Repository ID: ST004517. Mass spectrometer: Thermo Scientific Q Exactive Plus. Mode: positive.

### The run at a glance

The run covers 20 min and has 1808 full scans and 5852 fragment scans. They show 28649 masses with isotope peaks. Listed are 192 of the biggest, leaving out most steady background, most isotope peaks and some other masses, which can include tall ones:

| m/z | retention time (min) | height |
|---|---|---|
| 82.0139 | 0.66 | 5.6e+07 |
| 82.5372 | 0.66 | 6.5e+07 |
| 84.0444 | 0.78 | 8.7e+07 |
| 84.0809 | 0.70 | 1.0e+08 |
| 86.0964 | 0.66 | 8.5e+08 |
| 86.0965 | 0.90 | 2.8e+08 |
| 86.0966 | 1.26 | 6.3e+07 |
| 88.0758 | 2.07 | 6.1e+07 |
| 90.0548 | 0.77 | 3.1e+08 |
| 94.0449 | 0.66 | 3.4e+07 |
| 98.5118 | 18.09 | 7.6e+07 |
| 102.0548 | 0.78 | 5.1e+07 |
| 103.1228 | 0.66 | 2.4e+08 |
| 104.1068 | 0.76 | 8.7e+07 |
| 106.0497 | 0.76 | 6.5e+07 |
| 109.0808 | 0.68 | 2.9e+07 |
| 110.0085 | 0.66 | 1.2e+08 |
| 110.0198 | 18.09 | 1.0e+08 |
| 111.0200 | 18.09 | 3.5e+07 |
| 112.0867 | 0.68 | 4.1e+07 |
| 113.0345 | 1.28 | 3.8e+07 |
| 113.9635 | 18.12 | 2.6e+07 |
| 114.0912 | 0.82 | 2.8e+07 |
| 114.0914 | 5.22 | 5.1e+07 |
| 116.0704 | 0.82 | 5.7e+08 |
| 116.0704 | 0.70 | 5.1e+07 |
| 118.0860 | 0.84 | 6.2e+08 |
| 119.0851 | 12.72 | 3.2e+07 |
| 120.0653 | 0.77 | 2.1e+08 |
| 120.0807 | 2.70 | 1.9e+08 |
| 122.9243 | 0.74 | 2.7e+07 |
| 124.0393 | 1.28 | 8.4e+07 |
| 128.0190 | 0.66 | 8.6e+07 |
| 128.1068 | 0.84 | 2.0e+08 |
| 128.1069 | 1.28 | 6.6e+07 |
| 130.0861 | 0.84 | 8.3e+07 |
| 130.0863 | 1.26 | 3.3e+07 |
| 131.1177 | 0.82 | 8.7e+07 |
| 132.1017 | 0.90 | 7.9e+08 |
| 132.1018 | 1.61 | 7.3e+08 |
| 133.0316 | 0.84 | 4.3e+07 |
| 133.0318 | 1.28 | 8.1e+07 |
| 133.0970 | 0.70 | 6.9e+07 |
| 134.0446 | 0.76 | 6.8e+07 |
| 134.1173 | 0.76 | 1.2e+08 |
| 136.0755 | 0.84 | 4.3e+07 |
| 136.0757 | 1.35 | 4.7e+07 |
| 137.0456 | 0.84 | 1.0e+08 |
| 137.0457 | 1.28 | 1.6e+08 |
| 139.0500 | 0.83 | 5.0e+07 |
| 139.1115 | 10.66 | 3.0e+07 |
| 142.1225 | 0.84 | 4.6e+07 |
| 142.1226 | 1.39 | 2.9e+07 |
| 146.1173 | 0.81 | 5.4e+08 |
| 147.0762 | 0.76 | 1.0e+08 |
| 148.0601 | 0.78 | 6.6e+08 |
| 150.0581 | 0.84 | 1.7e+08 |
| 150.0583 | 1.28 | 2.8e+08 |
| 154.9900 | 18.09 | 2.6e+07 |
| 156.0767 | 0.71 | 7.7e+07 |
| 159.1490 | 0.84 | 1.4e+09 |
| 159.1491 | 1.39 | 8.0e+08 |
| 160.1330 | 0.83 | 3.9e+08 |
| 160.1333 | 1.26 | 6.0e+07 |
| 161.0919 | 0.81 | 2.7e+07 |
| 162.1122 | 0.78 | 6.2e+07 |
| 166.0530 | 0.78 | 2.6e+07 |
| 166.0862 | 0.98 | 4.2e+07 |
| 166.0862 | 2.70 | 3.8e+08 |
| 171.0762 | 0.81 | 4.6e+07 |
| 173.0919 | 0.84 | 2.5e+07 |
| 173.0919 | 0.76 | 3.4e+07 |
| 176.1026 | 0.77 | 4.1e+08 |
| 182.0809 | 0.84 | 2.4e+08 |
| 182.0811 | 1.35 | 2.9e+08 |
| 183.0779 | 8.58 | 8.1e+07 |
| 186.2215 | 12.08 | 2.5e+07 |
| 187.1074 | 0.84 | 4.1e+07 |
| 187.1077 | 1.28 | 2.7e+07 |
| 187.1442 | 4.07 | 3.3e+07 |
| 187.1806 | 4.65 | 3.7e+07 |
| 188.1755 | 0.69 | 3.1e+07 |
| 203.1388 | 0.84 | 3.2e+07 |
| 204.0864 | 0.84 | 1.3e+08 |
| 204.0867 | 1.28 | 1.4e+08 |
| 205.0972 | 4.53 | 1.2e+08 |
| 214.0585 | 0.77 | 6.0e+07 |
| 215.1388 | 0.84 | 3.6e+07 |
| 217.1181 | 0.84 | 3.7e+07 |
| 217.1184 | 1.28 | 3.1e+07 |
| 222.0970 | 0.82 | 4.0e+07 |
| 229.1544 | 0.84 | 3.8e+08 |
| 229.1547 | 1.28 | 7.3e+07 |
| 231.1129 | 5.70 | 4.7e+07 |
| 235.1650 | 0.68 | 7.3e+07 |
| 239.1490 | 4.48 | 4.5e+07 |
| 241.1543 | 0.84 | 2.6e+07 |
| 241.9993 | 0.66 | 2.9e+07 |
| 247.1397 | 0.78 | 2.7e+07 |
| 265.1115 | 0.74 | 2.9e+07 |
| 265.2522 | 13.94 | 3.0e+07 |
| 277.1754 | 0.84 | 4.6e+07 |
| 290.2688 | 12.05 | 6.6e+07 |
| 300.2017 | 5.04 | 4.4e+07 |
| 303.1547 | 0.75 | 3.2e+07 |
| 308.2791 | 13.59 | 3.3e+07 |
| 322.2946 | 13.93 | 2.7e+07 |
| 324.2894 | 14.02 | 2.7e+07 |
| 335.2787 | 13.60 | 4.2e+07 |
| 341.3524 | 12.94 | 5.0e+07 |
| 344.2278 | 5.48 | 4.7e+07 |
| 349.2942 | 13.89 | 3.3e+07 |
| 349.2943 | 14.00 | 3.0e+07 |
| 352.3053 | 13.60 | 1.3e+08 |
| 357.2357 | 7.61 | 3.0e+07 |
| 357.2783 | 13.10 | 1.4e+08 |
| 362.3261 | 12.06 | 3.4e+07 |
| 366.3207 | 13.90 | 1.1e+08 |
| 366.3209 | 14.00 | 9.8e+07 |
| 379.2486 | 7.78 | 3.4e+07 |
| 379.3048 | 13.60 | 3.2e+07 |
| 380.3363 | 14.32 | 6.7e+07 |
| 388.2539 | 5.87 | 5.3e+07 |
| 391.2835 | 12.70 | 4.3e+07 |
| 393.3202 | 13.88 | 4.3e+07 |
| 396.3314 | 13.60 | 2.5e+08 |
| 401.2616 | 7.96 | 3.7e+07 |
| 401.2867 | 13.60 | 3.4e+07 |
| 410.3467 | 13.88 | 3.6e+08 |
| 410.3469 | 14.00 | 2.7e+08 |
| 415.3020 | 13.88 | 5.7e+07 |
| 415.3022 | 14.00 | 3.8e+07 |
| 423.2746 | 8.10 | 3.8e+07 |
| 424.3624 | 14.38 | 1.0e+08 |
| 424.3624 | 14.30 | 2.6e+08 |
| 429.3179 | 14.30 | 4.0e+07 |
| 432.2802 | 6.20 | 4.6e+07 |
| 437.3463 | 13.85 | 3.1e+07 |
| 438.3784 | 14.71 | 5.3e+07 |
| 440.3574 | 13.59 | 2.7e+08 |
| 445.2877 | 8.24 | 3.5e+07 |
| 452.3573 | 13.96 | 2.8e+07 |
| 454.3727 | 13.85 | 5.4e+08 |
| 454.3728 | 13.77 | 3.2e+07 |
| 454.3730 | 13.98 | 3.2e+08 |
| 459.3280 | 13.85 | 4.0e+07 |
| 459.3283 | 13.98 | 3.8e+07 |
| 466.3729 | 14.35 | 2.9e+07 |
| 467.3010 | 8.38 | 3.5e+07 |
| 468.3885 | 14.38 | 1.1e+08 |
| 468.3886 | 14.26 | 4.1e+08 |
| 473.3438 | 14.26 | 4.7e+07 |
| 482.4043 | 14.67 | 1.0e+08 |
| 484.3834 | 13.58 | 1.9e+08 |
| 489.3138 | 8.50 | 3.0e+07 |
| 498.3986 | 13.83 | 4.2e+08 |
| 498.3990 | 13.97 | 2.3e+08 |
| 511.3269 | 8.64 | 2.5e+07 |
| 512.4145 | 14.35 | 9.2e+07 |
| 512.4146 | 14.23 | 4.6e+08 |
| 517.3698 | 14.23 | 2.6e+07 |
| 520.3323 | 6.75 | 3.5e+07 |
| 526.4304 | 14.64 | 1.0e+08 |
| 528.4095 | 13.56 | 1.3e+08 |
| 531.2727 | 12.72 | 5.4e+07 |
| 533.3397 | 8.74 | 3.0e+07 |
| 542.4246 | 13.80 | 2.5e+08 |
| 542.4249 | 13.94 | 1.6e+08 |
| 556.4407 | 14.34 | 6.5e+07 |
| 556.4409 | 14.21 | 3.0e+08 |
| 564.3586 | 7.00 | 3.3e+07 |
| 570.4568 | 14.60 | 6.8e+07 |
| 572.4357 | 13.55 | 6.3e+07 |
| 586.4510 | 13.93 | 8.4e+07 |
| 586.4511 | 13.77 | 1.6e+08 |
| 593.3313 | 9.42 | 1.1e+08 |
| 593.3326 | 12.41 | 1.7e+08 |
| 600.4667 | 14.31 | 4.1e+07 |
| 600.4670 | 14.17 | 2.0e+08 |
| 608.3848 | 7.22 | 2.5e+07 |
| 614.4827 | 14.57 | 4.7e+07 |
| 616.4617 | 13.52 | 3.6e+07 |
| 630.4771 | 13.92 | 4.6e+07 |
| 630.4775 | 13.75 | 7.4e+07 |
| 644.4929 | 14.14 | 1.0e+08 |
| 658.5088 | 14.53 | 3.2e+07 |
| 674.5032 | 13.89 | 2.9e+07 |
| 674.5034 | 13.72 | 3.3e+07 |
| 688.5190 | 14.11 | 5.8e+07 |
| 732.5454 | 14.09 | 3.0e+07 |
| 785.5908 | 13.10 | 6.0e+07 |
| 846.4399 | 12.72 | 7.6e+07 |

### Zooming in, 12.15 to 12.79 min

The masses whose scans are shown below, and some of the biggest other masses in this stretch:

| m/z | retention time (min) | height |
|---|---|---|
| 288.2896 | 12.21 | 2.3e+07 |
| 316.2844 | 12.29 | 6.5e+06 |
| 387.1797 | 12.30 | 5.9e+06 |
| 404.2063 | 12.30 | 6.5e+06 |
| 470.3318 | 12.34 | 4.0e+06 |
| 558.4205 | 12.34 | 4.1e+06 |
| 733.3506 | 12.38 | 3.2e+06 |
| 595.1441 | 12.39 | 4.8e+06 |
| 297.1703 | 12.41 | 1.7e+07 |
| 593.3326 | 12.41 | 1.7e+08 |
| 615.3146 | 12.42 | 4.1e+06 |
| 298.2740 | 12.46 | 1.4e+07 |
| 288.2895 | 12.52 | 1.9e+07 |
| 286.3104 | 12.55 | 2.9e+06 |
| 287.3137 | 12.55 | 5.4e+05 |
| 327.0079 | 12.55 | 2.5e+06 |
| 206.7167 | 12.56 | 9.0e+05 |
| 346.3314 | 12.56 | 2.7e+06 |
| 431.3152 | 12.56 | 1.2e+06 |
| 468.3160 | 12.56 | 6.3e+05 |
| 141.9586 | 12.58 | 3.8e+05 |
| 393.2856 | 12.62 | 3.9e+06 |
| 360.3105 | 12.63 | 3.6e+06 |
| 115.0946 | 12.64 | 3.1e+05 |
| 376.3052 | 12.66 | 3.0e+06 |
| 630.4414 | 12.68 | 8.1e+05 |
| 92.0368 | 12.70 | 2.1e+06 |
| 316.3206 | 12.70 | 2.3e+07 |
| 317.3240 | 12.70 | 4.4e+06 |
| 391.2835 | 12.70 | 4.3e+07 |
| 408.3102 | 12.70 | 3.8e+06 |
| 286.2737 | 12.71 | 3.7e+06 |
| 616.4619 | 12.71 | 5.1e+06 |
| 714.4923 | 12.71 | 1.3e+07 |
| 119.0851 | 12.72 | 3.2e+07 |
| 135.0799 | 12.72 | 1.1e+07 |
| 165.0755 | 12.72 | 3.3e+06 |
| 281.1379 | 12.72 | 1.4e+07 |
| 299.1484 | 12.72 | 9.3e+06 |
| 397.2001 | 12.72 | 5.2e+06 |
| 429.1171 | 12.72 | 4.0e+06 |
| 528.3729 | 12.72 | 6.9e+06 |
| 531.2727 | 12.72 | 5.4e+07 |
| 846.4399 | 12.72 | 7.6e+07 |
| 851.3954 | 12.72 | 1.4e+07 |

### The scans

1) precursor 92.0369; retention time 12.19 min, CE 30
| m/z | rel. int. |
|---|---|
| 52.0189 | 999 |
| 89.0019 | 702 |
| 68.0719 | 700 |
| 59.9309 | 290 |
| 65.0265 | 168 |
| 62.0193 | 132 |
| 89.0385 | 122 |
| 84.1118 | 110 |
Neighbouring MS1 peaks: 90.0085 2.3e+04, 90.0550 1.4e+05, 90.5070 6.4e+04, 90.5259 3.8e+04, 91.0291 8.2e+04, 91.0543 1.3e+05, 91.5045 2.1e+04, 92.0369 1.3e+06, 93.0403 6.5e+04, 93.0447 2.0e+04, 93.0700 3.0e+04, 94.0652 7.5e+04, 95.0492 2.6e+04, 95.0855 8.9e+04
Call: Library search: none. Formula: undetermined. Mass differences fit HCN to 65.0265.

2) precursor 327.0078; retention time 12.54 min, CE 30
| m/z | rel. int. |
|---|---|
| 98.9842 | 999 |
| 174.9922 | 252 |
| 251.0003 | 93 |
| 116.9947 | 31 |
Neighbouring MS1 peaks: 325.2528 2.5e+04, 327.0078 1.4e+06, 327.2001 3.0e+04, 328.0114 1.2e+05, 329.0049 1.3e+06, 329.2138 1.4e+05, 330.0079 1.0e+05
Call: Tentative composition C9H19Cl3O4P+.
Structure candidates for C9H18Cl3O4P [M+H]+, most likely first:
- Tris(2-chloropropyl) phosphate, CC(Cl)COP(=O)(OCC(C)Cl)OCC(C)Cl 0.19
- Tris(1-chloro-2-propyl)phosphate, CC(CCl)OP(=O)(OC(C)CCl)OC(C)CCl 0.17
- bis(1-chloropropan-2-yl) 2-chloropropyl phosphate, CC(Cl)COP(=O)(OC(C)CCl)OC(C)CCl 0.06
- 1-chloropropan-2-yl bis(2-chloropropyl) phosphate, CC(Cl)COP(=O)(OCC(C)Cl)OC(C)CCl 0.04
- Tris(3-chloropropyl) phosphate, O=P(OCCCCl)(OCCCCl)OCCCCl 0.04
- none of these 0.50

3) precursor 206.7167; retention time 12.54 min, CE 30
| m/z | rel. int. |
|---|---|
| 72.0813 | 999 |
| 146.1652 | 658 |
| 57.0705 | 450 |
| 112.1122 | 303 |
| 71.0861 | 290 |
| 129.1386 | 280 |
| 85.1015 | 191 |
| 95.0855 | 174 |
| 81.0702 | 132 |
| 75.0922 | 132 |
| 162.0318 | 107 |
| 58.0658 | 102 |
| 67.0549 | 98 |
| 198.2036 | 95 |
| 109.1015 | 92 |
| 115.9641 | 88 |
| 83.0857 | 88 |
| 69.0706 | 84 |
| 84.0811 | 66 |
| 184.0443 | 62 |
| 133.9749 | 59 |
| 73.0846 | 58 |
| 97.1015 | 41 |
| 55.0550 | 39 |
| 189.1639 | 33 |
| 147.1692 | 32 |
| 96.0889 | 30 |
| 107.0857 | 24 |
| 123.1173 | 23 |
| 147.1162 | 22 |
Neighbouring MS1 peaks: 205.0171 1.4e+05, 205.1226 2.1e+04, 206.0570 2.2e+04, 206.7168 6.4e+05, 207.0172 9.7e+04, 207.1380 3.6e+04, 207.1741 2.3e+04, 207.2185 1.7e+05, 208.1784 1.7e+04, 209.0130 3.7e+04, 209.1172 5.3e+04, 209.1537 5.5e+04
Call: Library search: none. Formula: undetermined.

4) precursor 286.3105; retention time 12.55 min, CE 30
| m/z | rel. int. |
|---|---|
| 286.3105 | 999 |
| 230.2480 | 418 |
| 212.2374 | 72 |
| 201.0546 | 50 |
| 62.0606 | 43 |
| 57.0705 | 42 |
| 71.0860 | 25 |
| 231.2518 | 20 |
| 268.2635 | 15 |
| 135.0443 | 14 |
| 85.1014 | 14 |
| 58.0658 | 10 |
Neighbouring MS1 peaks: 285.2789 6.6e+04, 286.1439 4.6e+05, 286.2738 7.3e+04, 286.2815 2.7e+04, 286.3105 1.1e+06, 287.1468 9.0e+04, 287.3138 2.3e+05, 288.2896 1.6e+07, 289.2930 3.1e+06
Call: Ion formula C18H40NO+; adduct and structure open.
Annotated peaks:
- 286.3105 C18H40NO+ precursor
- 230.2480 C14H32NO+ (loss of C4H8)
- 212.2374 C14H30N+ (loss of C4H10O)
- 71.0860 C5H11+
- 62.0606 C2H8NO+
- 57.0705 C4H9+

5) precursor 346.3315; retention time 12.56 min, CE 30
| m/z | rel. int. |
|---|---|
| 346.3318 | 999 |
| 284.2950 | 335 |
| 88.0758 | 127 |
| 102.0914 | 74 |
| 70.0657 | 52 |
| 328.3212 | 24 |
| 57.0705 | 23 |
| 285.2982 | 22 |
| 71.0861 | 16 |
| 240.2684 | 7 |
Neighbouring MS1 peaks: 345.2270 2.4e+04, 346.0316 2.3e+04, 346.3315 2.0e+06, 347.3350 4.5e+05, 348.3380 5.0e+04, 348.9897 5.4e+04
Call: [M+H]+ of C20H43NO3; a weak lead is 2-[2-(2-hydroxyethoxy)ethyl-tetradecylamino]ethanol, CCCCCCCCCCCCCCN(CCO)CCOCCO or something close to it.
Annotated peaks:
- 346.3318 C20H44NO3+ precursor
- 328.3212 C20H42NO2+ (loss of H2O)
- 284.2950 C18H38NO+ (loss of C2H6O2)
- 102.0914 C5H12NO+
- 88.0758 C4H10NO+
- 71.0861 C5H11+
- 70.0657 C4H8N+
- 57.0705 C4H9+

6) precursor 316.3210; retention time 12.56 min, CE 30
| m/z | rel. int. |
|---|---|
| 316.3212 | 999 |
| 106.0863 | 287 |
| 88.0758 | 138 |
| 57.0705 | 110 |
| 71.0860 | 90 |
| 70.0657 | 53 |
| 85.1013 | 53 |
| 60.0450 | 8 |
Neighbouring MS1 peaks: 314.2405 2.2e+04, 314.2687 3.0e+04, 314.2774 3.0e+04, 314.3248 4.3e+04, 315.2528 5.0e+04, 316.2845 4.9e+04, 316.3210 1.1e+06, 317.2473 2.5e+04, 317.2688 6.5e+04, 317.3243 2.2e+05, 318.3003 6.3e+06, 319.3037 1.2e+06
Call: Ion formula C19H42NO2+; adduct and structure open.
Annotated peaks:
- 316.3212 C19H42NO2+ precursor
- 85.1013 C6H13+
- 71.0860 C5H11+
- 57.0705 C4H9+

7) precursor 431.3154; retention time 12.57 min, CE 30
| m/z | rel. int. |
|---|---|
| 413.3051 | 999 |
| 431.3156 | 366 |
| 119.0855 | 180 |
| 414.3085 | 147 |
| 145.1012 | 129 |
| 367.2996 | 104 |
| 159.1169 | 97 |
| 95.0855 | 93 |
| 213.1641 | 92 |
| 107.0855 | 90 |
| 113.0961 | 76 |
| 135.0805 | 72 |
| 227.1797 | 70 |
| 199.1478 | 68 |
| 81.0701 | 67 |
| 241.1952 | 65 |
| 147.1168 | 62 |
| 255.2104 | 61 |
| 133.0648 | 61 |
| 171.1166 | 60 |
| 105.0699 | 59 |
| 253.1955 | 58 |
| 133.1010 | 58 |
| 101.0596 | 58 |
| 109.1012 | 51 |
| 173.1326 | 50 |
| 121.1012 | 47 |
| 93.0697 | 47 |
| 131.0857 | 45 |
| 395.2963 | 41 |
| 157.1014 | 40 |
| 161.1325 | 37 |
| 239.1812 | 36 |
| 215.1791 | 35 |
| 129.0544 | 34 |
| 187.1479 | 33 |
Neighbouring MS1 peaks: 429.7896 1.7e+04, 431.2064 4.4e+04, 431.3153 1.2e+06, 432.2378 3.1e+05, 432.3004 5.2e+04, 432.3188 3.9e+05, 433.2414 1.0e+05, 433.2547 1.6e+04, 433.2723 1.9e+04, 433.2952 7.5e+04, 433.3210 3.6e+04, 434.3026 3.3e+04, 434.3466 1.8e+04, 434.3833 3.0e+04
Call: Ion formula C27H43O4+; adduct and structure open.
Annotated peaks:
- 431.3156 C27H43O4+ precursor
- 413.3051 C27H41O3+ (loss of H2O)
- 367.2996 C26H39O+ (loss of CH2O2 + H2O)
- 255.2104 C19H27+
- 253.1955 C19H25+
- 241.1952 C18H25+
- 227.1797 C17H23+
- 213.1641 C16H21+
- 199.1478 C15H19+
- 173.1326 C13H17+
- 171.1166 C13H15+
- 159.1169 C12H15+
- 147.1168 C11H15+
- 145.1012 C11H13+
- 135.0805 C9H11O+
- 133.1010 C10H13+
- 133.0648 C9H9O+
- 131.0857 C10H11+
- 121.1012 C9H13+
- 119.0855 C9H11+
- 113.0961 C7H13O+
- 109.1012 C8H13+
- 107.0855 C8H11+
- 105.0699 C8H9+
- 101.0596 C5H9O2+
- 95.0855 C7H11+
- 93.0697 C7H9+
- 81.0701 C6H9+

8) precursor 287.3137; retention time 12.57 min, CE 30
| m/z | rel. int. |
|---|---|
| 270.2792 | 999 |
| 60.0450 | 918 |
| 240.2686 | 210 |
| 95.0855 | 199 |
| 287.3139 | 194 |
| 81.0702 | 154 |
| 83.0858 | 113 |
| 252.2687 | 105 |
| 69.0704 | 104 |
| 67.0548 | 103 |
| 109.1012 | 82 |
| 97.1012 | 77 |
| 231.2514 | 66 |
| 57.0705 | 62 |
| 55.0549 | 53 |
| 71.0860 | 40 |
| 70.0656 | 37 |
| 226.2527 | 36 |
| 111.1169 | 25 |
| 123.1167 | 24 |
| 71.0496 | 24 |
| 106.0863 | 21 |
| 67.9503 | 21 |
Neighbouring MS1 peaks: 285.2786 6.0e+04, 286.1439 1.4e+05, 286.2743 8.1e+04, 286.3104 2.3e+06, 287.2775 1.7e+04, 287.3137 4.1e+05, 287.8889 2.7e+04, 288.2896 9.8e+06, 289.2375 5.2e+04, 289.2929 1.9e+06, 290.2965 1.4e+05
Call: C18H40NO+; most likely C18H39NO as [M+H]+. No structure assigned. The selected precursor is its M+1 isotope peak.

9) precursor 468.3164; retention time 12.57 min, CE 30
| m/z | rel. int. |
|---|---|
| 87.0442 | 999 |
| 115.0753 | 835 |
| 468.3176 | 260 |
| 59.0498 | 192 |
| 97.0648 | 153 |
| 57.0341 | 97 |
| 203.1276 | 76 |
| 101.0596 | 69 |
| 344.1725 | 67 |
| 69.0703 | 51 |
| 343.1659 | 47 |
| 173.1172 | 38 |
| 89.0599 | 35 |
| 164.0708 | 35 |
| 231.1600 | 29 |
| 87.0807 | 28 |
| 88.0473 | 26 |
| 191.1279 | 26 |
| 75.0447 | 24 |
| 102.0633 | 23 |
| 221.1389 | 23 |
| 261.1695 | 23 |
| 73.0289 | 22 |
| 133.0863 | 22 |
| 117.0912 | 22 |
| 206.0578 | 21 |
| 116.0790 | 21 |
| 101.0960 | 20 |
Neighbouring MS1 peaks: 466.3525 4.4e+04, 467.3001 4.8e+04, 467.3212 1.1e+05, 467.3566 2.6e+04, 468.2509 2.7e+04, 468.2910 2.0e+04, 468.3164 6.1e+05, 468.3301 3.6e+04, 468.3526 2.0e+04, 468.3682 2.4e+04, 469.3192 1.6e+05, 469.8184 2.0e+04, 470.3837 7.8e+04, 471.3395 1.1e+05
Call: C22H46NO9+; most likely C22H42O9 as [M+NH4]+. No structure assigned.
Annotated peaks:
- 468.3176 C22H46NO9+ precursor
- 203.1276 C10H19O4+
- 115.0753 C6H11O2+
- 101.0596 C5H9O2+
- 97.0648 C6H9O+
- 87.0442 C4H7O2+
- 69.0703 C5H9+
- 59.0498 C3H7O+
- 57.0341 C3H5O+

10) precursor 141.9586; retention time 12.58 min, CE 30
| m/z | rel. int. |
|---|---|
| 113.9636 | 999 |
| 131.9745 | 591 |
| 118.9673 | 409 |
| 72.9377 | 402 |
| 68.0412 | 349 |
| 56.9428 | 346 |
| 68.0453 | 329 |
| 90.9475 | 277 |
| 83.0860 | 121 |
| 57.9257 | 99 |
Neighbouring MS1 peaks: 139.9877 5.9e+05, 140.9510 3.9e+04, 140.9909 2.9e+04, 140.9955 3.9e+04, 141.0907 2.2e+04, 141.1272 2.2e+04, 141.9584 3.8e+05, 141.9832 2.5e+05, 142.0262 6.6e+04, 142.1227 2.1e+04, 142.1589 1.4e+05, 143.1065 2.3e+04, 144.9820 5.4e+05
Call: Reads as inorganic or metal-containing ion. The spectrum may be mixed.

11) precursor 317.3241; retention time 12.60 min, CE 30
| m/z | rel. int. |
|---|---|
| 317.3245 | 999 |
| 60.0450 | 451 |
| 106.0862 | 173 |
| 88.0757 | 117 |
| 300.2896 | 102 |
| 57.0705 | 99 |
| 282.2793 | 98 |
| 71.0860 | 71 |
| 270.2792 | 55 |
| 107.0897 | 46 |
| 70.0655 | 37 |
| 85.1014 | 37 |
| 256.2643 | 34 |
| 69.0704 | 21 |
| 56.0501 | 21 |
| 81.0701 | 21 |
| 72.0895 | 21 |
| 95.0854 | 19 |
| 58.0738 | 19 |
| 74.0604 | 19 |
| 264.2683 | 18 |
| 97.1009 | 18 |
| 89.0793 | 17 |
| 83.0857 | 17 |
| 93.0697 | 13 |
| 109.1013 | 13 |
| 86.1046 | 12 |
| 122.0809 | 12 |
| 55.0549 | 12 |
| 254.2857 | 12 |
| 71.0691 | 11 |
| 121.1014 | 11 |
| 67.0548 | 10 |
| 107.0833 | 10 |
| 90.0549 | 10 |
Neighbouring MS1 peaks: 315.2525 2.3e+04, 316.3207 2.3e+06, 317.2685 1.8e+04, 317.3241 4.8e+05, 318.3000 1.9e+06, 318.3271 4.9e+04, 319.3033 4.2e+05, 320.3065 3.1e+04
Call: Ion formula C19H42NO2+; adduct and structure open. The selected precursor is its M+1 isotope peak.

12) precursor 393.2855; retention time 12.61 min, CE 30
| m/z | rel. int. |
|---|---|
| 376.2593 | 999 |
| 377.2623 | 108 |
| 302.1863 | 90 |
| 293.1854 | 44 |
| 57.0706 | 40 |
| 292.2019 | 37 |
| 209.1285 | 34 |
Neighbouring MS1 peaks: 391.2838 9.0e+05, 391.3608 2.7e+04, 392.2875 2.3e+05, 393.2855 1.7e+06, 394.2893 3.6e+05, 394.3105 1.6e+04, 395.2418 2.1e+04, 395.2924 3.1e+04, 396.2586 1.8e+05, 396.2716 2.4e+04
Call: [M+NH4]+ of C21H33N3O3; best candidate, uncertain: CC(C)(C)C(=O)Nc1cc(NC(=O)C(C)(C)C)cc(NC(=O)C(C)(C)C)c1. Class: Benzene and substituted derivatives.
Annotated peaks:
- 376.2593 C21H34N3O3+ (loss of NH3)
- 293.1854 C16H25N2O3+
Structure candidates for C21H33N3O3 [M+NH4]+, most likely first:
- CC(C)(C)C(=O)Nc1cc(NC(=O)C(C)(C)C)cc(NC(=O)C(C)(C)C)c1 0.67
- N-[3,5-bis(2-methylbutanoylamino)phenyl]-2-methylbutanamide, CCC(C)C(=O)Nc1cc(NC(=O)C(C)CC)cc(NC(=O)C(C)CC)c1 0.05
- none of these 0.28

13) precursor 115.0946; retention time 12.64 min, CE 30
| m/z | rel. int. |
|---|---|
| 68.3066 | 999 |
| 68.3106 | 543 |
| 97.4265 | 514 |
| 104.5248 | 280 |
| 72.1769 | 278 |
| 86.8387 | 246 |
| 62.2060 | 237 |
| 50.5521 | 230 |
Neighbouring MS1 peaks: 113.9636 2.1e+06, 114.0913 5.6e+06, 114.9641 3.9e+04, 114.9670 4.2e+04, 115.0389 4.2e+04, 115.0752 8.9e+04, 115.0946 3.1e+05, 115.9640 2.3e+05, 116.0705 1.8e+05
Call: Tentative composition C6H12NO+. The selected precursor is its M+1 isotope peak.

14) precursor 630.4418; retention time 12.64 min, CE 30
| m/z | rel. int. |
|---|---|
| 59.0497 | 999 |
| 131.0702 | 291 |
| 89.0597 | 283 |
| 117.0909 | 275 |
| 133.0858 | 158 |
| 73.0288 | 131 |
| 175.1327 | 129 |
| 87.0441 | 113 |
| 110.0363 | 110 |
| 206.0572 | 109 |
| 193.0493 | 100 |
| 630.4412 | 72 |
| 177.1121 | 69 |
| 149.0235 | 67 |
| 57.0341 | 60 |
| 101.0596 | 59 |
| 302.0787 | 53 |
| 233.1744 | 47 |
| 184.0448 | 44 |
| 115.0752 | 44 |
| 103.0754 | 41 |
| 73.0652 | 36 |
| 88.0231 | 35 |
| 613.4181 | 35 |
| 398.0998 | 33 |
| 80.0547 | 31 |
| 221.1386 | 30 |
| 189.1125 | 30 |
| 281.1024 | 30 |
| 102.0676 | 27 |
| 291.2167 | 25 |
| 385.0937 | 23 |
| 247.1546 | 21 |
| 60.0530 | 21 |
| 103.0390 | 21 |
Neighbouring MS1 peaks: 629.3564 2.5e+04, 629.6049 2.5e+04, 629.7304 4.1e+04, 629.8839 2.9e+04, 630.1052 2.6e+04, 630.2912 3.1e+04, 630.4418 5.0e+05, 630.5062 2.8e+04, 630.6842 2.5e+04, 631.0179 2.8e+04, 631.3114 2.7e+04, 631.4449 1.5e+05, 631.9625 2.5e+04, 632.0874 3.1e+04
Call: C30H64NO12+; most likely C30H60O12 as [M+NH4]+. No structure assigned.
Annotated peaks:
- 630.4412 C30H64NO12+ precursor
- 233.1744 C12H25O4+
- 206.0572 C11H10O4+•
- 193.0493 C10H9O4+
- 184.0448 C4H10NO7+
- 177.1121 C8H17O4+
- 175.1327 C9H19O3+
- 149.0235 C8H5O3+
- 133.0858 C6H13O3+
- 131.0702 C6H11O3+
- 117.0909 C6H13O2+
- 115.0752 C6H11O2+
- 110.0363 C6H6O2+•
- 103.0754 C5H11O2+
- 101.0596 C5H9O2+
- 89.0597 C4H9O2+
- 87.0441 C4H7O2+
- 73.0288 C3H5O2+
- 59.0497 C3H7O+
- 57.0341 C3H5O+

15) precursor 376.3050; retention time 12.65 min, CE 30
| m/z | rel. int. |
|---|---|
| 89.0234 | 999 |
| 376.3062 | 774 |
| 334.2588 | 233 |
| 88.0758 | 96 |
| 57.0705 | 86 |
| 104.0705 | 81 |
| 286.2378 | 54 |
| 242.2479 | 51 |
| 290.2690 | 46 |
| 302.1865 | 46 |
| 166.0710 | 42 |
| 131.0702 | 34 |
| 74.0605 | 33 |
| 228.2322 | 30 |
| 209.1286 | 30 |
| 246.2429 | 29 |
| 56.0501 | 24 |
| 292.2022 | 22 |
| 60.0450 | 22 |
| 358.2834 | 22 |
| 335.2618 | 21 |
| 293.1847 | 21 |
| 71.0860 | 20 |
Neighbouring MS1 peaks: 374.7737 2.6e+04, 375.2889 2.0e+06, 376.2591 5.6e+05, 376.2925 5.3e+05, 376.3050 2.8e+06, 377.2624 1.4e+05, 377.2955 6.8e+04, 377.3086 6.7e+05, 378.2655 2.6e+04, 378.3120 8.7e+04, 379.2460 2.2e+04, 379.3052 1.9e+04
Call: Tentative composition C20H42NO5+. Another ion of the same compound would help confirm this.
Annotated peaks:
- 376.3062 C20H42NO5+ precursor
- 334.2588 C17H36NO5+ (loss of C3H6)
- 290.2690 C16H36NO3+ (loss of C4H6O2)
- 286.2378 C16H32NO3+ (loss of C4H10O2)
- 242.2479 C15H32NO+
- 166.0710 C5H12NO5+
- 104.0705 C4H10NO2+
- 89.0234 C3H5O3+
- 88.0758 C4H10NO+
- 57.0705 C4H9+

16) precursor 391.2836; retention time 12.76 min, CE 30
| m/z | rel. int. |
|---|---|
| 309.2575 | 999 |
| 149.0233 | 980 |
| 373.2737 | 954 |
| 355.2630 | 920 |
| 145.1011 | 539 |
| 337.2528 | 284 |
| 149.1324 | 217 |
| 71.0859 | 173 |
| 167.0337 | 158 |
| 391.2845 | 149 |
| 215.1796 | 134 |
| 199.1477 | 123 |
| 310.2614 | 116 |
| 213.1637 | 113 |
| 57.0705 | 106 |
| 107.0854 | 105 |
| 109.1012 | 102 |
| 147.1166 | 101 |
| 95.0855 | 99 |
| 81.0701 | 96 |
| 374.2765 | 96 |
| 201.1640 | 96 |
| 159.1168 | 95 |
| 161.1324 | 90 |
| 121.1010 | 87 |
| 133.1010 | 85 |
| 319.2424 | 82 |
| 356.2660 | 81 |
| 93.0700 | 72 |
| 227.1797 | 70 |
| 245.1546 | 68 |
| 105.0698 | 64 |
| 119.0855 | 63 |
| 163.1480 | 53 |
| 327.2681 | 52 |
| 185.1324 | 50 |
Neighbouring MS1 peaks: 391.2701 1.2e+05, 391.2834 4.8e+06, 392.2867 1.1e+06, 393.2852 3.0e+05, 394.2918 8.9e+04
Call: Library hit: 12-Ketolithocholic acid; C24H38O4; [M+H]+; CC(CCC(=O)O)C1CCC2C3CCC4CC(O)CCC4(C)C3CC(=O)C12C.
Annotated peaks:
- 391.2845 C24H39O4+ precursor
- 373.2737 C24H37O3+ (loss of H2O)
- 355.2630 C24H35O2+ (loss of 2 H2O)
- 337.2528 C24H33O+ (loss of 3 H2O)
- 327.2681 C23H35O+ (loss of CH2O2 + H2O)
- 319.2424 C24H31+
- 309.2575 C23H33+
- 245.1546 C16H21O2+
- 227.1797 C17H23+
- 215.1796 C16H23+
- 213.1637 C16H21+
- 201.1640 C15H21+
- 199.1477 C15H19+
- 167.0337 C8H7O4+
- 163.1480 C12H19+
- 161.1324 C12H17+
- 159.1168 C12H15+
- 149.1324 C11H17+
- 149.0233 C8H5O3+
- 147.1166 C11H15+
- 145.1011 C11H13+
- 133.1010 C10H13+
- 121.1010 C9H13+
- 119.0855 C9H11+
- 109.1012 C8H13+
- 107.0854 C8H11+
- 105.0698 C8H9+
- 95.0855 C7H11+
- 81.0701 C6H9+

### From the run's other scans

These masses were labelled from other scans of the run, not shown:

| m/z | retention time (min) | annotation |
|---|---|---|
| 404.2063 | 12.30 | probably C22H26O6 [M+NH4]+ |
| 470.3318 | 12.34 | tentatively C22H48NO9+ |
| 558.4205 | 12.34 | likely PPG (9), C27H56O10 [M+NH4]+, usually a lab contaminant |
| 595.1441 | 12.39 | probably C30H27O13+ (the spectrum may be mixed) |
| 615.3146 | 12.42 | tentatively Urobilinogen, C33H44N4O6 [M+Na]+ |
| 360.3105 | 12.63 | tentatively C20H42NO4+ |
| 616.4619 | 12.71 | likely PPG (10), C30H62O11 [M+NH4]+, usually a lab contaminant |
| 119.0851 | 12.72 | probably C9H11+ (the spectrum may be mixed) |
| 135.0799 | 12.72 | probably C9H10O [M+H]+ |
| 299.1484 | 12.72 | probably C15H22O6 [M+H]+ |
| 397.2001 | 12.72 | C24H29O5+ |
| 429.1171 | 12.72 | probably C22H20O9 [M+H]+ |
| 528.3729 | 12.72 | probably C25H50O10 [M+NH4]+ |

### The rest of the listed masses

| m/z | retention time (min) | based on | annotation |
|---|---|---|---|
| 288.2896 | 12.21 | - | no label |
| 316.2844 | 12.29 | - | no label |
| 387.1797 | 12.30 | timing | probably [M+H]+ of the molecule that gives 404.2063 (C22H26O6) |
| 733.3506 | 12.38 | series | likely an ethoxylated polymer, in a series 44.026 Da apart in neutral mass |
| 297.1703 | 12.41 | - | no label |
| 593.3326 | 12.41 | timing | probably [M+H]+ of the molecule that gives 615.3146 (tentatively Urobilinogen) |
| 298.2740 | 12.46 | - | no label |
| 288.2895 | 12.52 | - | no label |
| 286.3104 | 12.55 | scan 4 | C18H40NO+ |
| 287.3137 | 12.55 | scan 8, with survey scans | probably an isotope peak of 286.3104 |
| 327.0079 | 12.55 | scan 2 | tentatively C9H19Cl3O4P+ |
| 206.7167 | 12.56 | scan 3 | no label |
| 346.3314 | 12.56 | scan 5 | tentatively 2-[2-(2-hydroxyethoxy)ethyl-tetradecylamino]ethanol or an isomer, C20H43NO3 [M+H]+, usually a lab contaminant |
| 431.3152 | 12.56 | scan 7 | C27H43O4+ |
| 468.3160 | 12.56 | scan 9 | probably C22H42O9 [M+NH4]+ |
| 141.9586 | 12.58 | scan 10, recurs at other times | probably an inorganic or metal-containing ion (perhaps background, or a peak's tail) |
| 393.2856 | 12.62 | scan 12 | tentatively CC(C)(C)C(=O)Nc1cc(NC(=O)C(C)(C)C)cc(NC(=O)C(C)(C)C)c1, C21H33N3O3 [M+NH4]+, usually a lab contaminant |
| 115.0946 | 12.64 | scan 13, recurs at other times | perhaps an isotope peak of C6H12NO+ (perhaps background, or a peak's tail) |
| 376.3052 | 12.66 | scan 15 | tentatively C20H42NO5+ |
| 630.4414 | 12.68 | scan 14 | probably C30H60O12 [M+NH4]+ |
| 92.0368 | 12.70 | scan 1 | no label |
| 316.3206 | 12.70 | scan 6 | C19H42NO2+ |
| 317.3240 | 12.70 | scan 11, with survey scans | probably an isotope peak of 316.3206 |
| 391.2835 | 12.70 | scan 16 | putatively 12-Ketolithocholic acid, C24H38O4 [M+H]+ |
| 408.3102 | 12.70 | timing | probably [M+NH4]+ of the molecule that gives 391.2835 (putatively 12-Ketolithocholic acid) |
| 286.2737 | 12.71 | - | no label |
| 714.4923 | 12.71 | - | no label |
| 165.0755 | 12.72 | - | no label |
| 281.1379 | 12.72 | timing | probably [M+H-H2O]+ of the molecule that gives 299.1484 (C15H22O6) |
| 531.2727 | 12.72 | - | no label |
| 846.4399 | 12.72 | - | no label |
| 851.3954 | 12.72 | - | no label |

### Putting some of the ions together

- At 12.30 min, 2 masses probably come from one molecule, C22H26O6: 404.2063 [M+NH4]+ and 387.1797 [M+H]+.
- At 12.42 min, 2 masses probably come from one molecule, tentatively Urobilinogen (C33H44N4O6): 615.3146 [M+Na]+ and 593.3326 [M+H]+.
- At 12.70 min, 2 masses probably come from one molecule, putatively 12-Ketolithocholic acid (C24H38O4): 391.2835 [M+H]+ and 408.3102 [M+NH4]+.
- At 12.72 min, 2 masses probably come from one molecule, C15H22O6: 299.1484 [M+H]+ and 281.1379 [M+H-H2O]+.